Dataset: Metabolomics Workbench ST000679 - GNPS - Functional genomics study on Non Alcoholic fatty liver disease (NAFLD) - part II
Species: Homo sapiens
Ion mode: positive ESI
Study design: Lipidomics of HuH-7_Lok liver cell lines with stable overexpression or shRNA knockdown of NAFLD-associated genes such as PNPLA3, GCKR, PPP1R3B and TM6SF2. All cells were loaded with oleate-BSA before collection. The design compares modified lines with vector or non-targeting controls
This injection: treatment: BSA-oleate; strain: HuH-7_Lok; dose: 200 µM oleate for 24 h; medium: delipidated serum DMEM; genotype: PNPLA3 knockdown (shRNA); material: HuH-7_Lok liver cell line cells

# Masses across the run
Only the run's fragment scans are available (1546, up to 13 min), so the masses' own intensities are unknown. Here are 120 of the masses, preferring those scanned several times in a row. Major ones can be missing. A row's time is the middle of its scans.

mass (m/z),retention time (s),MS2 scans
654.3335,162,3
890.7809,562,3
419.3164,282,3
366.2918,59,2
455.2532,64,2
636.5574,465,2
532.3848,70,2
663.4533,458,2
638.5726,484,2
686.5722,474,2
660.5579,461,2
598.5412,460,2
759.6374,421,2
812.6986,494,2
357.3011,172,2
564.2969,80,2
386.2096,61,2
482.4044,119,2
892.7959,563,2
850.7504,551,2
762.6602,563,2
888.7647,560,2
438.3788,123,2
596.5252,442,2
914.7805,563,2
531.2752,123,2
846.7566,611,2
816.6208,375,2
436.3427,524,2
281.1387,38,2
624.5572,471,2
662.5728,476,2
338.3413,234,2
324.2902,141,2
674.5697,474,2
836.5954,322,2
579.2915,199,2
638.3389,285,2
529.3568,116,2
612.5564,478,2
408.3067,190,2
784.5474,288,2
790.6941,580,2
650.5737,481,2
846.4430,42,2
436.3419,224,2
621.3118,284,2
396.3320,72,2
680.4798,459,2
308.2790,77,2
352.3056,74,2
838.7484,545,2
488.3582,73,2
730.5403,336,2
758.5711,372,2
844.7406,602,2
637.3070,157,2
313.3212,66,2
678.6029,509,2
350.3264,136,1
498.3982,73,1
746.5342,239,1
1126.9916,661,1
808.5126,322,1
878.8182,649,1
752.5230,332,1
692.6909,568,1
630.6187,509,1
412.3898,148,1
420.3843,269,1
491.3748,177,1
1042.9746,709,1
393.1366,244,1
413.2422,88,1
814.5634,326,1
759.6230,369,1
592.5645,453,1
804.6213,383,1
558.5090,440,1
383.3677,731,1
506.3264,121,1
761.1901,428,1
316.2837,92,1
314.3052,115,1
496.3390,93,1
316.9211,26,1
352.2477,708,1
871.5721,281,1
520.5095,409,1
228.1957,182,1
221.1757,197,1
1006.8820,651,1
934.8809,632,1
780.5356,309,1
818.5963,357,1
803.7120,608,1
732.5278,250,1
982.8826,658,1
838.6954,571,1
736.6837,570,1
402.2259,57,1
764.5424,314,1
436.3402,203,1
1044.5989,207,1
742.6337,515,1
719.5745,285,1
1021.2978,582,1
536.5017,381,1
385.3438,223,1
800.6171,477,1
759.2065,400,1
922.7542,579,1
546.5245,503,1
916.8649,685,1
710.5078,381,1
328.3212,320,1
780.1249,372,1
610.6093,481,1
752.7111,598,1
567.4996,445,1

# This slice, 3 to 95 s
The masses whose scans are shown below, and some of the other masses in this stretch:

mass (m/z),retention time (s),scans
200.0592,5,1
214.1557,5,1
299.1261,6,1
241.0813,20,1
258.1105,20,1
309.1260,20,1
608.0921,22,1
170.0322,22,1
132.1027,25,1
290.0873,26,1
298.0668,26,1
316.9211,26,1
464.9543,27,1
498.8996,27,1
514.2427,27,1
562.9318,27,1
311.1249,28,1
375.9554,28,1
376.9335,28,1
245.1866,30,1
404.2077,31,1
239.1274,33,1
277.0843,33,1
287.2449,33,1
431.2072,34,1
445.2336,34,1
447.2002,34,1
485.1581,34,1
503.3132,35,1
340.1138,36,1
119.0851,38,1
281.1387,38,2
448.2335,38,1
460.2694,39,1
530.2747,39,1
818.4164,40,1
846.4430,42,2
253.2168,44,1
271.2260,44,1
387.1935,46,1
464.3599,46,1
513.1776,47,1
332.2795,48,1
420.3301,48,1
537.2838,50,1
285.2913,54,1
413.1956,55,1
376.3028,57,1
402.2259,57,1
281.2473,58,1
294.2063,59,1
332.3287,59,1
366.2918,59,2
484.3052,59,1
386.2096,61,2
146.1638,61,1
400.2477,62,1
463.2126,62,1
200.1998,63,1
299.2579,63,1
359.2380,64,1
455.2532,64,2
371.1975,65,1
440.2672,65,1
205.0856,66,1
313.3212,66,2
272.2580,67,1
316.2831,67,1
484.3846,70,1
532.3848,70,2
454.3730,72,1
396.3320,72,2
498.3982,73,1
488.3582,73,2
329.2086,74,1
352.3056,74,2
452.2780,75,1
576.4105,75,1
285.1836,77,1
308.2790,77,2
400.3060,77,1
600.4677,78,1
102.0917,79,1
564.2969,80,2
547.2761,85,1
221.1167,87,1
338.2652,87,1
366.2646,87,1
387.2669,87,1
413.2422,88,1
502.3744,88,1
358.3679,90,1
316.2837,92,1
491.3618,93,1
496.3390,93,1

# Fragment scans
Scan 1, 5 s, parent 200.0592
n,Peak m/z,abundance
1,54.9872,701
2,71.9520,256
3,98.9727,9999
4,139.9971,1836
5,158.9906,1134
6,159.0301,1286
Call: Probably not a sample metabolite as such: calcium adduct ion, CaC7H14NO3+.

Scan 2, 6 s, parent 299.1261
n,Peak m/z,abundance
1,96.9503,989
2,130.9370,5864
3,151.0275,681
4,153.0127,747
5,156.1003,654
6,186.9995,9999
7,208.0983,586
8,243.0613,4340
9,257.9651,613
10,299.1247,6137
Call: Tentative composition C12H28O2PS2+. This scan alone may not settle the call.

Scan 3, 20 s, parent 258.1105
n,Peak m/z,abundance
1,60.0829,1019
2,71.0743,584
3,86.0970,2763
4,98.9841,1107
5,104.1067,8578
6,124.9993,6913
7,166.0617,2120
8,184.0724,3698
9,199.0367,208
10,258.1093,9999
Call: Peaks explained: 184.0724 C5H15NO4P+, 124.9993 C2H6O4P+, 104.1067 C5H14NO+. Level 2: Glycero-3-phosphocholine | C8H20NO6P | [M+H]+ | C[N+](C)(C)CCOP(=O)([O-])OCC(O)CO Isomers are not excluded. Belongs to Lipids and lipid-like molecules / Glycerophospholipids.

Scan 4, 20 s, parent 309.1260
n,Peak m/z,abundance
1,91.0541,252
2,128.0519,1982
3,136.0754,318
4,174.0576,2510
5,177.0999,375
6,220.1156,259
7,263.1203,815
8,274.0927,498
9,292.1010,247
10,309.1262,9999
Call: Precursor loses CH2O2 to 263.1203. Low-mass fragments fit 91.0541 C7H7+. Tentative formulas, best first: C15H21N2O3S+, score 0.62. If right, neutral C15H20N2O3S, [M+H]+. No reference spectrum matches.

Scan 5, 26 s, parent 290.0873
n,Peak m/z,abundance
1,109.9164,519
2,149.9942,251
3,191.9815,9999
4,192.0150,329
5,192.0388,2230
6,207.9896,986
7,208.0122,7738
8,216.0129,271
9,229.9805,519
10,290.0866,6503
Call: Tentative composition C10H13N5NaO4+. Another ion of the same compound would help confirm this.

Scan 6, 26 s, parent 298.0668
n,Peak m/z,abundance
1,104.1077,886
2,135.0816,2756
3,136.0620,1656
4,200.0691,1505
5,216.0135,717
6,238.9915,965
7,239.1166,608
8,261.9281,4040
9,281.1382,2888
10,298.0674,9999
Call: Precursor loses C3H9N to 238.9915. No formula scored well. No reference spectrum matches.

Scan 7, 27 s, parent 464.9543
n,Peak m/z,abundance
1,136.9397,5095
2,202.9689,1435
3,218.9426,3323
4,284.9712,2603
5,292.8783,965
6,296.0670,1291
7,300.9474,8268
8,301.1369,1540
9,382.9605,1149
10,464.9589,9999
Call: Reads as inorganic or metal-containing ion.

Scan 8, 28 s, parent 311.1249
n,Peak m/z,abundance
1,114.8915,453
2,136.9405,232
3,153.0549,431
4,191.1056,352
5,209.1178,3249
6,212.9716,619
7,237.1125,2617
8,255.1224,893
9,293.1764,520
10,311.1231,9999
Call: Low-mass fragments fit 153.0549 C8H9O3+. Tentative formulas, best first: C14H19N2O6+, score 0.12. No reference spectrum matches.

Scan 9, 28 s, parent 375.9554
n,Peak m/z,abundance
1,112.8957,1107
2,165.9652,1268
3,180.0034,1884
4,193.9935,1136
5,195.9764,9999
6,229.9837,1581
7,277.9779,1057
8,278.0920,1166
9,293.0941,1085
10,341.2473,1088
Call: Precursor loses H3PO4 to 277.9779. No formula scored well. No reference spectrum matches.

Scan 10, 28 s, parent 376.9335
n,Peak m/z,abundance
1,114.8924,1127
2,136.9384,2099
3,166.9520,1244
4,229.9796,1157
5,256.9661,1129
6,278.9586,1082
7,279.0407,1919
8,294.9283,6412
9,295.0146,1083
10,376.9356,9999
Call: Reads as inorganic or metal-containing ion. This scan alone may not settle the call.

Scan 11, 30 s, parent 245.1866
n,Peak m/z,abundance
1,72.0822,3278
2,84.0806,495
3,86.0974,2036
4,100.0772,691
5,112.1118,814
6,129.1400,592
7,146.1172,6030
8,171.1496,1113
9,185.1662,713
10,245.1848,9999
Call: Precursor loses C2H4O2 to 185.1662. Tentative composition C12H25N2O3+. This spectrum alone may not be enough to confirm it.

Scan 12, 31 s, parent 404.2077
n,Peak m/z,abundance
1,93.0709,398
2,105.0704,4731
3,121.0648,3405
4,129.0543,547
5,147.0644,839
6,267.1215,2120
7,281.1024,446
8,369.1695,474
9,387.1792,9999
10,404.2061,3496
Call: Ion C22H30NO6+, likely [M+NH4]+ of C22H26O6; structure open.
Chance of each structure for C22H26O6 [M+NH4]+:
- Cc1ccc(C2OC3COC(c4ccc(C)cc4)OC3C(C(O)CO)O2)cc1, p=0.47
- Cc1cccc(C2OC3COC(c4cccc(C)c4)OC3C(C(O)CO)O2)c1, p=0.06
- Cc1ccccc1C1OC2COC(c3ccccc3C)OC2C(C(O)CO)O1, p=0.05
- Cc1ccc(C2OCC(C3OC(c4ccc(C)cc4)OC3C(O)CO)O2)cc1, p=0.04
- not listed, p=0.38

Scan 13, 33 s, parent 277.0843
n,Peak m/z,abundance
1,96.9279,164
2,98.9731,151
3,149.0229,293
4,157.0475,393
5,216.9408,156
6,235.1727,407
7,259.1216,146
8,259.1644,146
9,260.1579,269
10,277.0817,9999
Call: No formula scored well. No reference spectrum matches.

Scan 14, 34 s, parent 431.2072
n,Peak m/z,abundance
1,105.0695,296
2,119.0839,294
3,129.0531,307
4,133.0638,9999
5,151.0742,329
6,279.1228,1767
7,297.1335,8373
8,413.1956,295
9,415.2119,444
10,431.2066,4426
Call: Ion C24H31O7+, likely [M+H]+ of C24H30O7; structure open.

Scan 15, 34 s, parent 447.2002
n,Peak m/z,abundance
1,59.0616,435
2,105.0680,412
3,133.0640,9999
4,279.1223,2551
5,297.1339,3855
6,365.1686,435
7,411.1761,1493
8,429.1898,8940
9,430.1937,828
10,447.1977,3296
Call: Ion C24H31O8+, likely [M+H]+ of C24H30O8; structure open.

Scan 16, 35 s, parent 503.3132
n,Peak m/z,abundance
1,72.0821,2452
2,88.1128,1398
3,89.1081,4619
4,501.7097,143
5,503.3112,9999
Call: Low-mass fragments fit 89.1081 C4H13N2+, 88.1128 C5H14N+. No formula scored well. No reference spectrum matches.

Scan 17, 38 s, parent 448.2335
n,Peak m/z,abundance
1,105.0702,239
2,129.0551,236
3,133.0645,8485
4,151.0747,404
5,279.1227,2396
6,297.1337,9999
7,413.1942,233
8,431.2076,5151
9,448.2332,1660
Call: Elutes with scan 14, and the two masses fit one molecule, C24H30O7, as [M+H]+ there and [M+NH4]+ here. That would make the ion C24H34NO7+.

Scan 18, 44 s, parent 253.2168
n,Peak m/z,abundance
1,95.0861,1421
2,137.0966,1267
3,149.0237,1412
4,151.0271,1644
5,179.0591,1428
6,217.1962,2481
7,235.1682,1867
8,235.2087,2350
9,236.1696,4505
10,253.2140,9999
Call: Precursor loses 2 H2O to 217.1962. Low-mass fragments fit 137.0966 C9H13O+, 95.0861 C7H11+. No formula scored well. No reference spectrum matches.

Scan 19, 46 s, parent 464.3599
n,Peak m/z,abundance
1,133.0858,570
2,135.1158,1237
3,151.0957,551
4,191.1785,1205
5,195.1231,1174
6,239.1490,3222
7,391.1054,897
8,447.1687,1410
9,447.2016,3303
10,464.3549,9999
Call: No formula scored well. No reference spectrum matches.

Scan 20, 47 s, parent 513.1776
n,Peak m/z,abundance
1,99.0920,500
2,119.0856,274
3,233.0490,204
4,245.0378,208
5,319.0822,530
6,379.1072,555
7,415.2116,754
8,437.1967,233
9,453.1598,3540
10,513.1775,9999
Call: Low-mass fragments fit 119.0856 C9H11+, 99.0920 C5H11N2+. No formula scored well. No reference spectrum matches.

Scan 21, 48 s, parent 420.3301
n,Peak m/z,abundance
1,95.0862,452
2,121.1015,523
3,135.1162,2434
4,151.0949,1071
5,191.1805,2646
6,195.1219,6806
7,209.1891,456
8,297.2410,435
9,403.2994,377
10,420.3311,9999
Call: Ion C22H46NO6+, likely [M+NH4]+ of C22H42O6; structure open.

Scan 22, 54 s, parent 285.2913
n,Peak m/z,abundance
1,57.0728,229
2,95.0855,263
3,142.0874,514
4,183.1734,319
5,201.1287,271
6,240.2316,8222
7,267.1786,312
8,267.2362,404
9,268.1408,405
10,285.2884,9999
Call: Tentative composition C17H37N2O+.
Chance of each structure for C17H36N2O [M+H]+:
- N-[3-(Dimethylamino)propyl]dodecanamide, CCCCCCCCCCCC(=O)NCCCN(C)C, p=0.23
- N-[2-(dimethylamino)ethyl]tridecanamide, CCCCCCCCCCCCC(=O)NCCN(C)C, p=0.04
- not listed, p=0.73

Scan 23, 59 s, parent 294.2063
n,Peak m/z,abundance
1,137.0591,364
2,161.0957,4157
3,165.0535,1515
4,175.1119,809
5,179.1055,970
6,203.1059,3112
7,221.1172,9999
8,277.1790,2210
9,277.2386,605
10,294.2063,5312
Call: Composition C17H28NO3+; not identified further. Class: Benzene and substituted derivatives.

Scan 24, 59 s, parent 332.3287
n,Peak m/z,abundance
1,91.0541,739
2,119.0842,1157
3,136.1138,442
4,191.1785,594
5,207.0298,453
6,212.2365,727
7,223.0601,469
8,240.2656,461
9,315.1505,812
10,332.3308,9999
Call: Fragment formulas: 212.2365 C14H30N+, 191.1785 C14H23+, 91.0541 C7H7+. Composition C23H42N+; not identified further.

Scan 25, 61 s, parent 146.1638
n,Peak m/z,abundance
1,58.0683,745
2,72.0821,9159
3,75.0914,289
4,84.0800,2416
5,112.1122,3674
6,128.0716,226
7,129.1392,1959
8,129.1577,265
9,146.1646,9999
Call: Low-mass fragments fit 129.1392 C7H17N2+. No formula scored well. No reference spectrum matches.

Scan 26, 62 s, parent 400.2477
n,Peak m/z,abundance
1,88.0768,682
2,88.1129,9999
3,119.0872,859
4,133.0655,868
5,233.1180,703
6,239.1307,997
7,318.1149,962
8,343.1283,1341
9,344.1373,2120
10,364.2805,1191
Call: Low-mass fragments fit 88.1129 C5H14N+. Tentative formulas, best first: C24H34NO4+, score 0.11. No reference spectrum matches.

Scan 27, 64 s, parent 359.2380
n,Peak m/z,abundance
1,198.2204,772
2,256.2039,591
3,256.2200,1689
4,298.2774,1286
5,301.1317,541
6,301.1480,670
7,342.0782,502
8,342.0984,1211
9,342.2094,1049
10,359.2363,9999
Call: Precursor loses NH3 to 342.2094. No formula scored well. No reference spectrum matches.

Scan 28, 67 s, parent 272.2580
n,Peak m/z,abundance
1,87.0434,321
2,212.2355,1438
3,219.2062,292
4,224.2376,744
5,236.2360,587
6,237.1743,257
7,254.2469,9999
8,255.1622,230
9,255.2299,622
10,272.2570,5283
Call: Ion C16H34NO2+, likely [M+H]+ of C16H33NO2; structure open.

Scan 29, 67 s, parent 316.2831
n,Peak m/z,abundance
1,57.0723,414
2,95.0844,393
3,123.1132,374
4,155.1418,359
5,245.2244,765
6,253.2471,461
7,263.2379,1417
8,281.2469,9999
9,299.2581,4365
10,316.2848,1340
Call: Fragment formulas: 299.2581 C18H35O3+, 281.2469 C18H33O2+, 263.2379 C18H31O+. Ion C18H38NO3+, likely [M+NH4]+ of C18H34O3; structure open. Class: Fatty Acyls.
Chance of each structure for C18H34O3 [M+NH4]+:
- 10-Oxooctadecanoic acid, CCCCCCCCC(=O)CCCCCCCCC(=O)O, p=0.19
- FA 18:1+1O, CCCCCCCCC1OC1CCCCCCCC(=O)O, p=0.13
- 9-Oxooctadecanoic acid, CCCCCCCCCC(=O)CCCCCCCC(=O)O, p=0.10
- 8-oxo-octadecanoic acid, CCCCCCCCCCC(=O)CCCCCCC(=O)O, p=0.03
- 12-Oxooctadecanoic acid, CCCCCCC(=O)CCCCCCCCCCC(=O)O, p=0.03
- not listed, p=0.52

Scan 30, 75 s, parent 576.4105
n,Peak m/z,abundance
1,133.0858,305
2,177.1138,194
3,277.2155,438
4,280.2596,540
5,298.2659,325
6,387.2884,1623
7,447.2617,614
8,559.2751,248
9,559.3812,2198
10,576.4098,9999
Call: Precursor loses NH3 to 559.3812. Tentative composition C30H58NO9+. This spectrum alone may not be enough to confirm it.
Chance of each structure for C30H54O9 [M+NH4]+:
- Anapoe-X-114, CC(C)(C)CC(C)(C)c1ccc(OCCOCCOCCOCCOCCOCCOCCOCCO)cc1, p=0.24
- CCCCCCCCc1ccc(OCCOCCOCCOCCOCCOCCOCCOCCO)cc1, p=0.16
- not listed, p=0.60

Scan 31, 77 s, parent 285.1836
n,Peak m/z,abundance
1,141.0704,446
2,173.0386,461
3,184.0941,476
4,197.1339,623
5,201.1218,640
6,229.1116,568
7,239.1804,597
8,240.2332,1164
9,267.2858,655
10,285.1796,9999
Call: Low-mass fragments fit 141.0704 C11H9+. No formula scored well. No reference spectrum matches.

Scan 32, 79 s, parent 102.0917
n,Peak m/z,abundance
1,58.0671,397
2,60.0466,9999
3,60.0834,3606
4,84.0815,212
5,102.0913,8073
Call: Tentative composition C5H12NO+.

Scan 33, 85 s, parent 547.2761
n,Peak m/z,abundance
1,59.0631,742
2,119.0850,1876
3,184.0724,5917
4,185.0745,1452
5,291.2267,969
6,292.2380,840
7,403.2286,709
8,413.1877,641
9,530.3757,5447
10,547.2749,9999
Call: Low-mass fragments fit 119.0850 C9H11+. No formula scored well. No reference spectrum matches.

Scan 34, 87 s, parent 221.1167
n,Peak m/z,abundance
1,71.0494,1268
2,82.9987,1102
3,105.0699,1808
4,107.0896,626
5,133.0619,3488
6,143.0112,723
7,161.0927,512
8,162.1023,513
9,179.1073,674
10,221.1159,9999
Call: Ion C13H17O3+, likely [M+H]+ of C13H16O3; structure open.

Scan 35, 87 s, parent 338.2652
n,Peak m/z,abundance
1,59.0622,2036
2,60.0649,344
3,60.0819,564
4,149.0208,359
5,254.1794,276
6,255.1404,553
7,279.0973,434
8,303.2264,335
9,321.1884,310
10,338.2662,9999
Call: Precursor loses H2O + NH3 to 303.2264. Tentative composition C18H37NNaO3+. Another ion of the same compound would help confirm this.

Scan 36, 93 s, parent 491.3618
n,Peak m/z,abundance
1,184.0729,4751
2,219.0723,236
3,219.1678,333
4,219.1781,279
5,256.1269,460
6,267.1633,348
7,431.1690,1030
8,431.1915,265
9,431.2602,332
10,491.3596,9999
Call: Tentative composition C25H52N2O5P+.

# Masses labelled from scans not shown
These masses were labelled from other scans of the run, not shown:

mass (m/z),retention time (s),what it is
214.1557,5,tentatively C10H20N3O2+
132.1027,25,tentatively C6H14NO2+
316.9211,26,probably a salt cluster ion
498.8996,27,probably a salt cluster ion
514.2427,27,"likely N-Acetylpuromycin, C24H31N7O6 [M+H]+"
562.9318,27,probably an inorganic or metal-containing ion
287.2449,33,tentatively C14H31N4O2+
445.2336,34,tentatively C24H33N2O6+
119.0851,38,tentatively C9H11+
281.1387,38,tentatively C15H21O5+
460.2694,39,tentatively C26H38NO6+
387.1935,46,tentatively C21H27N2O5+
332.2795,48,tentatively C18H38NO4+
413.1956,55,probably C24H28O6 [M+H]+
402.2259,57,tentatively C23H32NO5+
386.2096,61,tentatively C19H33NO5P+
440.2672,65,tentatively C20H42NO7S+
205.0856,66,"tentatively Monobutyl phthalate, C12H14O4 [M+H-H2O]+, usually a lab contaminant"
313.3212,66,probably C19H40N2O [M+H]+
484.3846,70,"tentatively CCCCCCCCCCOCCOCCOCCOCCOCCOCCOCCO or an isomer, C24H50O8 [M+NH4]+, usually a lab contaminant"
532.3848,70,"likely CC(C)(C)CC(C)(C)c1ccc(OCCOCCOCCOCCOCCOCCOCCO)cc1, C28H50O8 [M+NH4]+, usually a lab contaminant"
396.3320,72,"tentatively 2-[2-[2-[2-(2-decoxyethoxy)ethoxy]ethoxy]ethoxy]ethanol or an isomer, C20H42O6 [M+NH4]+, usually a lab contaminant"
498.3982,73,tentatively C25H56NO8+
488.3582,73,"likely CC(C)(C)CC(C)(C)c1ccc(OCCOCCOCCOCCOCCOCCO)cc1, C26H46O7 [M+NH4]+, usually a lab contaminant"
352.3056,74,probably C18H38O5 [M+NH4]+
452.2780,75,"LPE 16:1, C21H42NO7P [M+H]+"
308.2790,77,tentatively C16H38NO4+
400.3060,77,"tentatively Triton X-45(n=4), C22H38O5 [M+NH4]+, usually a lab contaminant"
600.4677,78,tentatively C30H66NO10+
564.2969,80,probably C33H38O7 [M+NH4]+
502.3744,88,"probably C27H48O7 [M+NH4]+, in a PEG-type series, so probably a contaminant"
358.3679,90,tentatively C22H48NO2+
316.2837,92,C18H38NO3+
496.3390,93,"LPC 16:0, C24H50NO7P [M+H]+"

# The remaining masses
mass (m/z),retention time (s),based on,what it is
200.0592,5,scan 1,probably a calcium adduct ion
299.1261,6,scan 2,tentatively C12H28O2PS2+
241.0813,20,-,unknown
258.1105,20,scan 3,"putatively Glycero-3-phosphocholine, C8H20NO6P [M+H]+"
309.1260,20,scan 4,unknown
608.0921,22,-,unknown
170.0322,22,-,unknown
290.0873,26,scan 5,tentatively C10H13N5NaO4+
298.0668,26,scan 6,unknown
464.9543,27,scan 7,probably an inorganic or metal-containing ion
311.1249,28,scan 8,unknown
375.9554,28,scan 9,unknown
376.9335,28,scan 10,probably an inorganic or metal-containing ion
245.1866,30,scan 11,tentatively C12H25N2O3+
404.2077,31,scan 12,probably C22H26O6 [M+NH4]+
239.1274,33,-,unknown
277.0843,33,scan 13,unknown
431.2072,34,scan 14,probably C24H30O7 [M+H]+
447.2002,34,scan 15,probably C24H30O8 [M+H]+
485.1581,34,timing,probably [M+K]+ of the molecule that gives 447.2002 (C24H30O8)
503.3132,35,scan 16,unknown
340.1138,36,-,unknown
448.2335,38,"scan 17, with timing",probably [M+NH4]+ of the molecule that gives 431.2072 (C24H30O7)
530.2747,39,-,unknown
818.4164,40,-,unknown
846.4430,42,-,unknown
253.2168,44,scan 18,unknown
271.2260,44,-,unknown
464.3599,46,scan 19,unknown
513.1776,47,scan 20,unknown
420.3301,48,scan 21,probably C22H42O6 [M+NH4]+
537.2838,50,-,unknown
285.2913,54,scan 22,tentatively C17H37N2O+
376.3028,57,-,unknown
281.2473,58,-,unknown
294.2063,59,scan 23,C17H28NO3+
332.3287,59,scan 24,probably C23H42N+
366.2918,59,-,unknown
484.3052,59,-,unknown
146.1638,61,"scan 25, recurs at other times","unknown (perhaps background, or a peak's tail)"
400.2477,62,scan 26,unknown
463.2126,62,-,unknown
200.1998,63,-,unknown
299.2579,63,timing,probably [M+H]+ of the molecule that gives 316.2831 (C18H34O3)
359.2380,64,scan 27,unknown
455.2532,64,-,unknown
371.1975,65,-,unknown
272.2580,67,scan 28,probably C16H33NO2 [M+H]+
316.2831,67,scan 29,probably C18H34O3 [M+NH4]+
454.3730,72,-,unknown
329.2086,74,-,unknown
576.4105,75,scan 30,"tentatively C30H58NO9+, in a PEG-type series, so probably a contaminant"
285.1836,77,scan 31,unknown
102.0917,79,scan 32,tentatively C5H12NO+
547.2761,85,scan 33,unknown
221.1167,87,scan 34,probably C13H16O3 [M+H]+
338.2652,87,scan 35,tentatively C18H37NNaO3+
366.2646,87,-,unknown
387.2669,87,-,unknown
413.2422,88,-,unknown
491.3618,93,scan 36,tentatively C25H52N2O5P+

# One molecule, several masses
- At 34 s, 2 masses probably come from one molecule, C24H30O7: 431.2072 [M+H]+ and 448.2335 [M+NH4]+.
- At 34 s, 2 masses probably come from one molecule, C24H30O8: 447.2002 [M+H]+ and 485.1581 [M+K]+.
- At 67 s, 2 masses probably come from one molecule, C18H34O3: 316.2831 [M+NH4]+ and 299.2579 [M+H]+.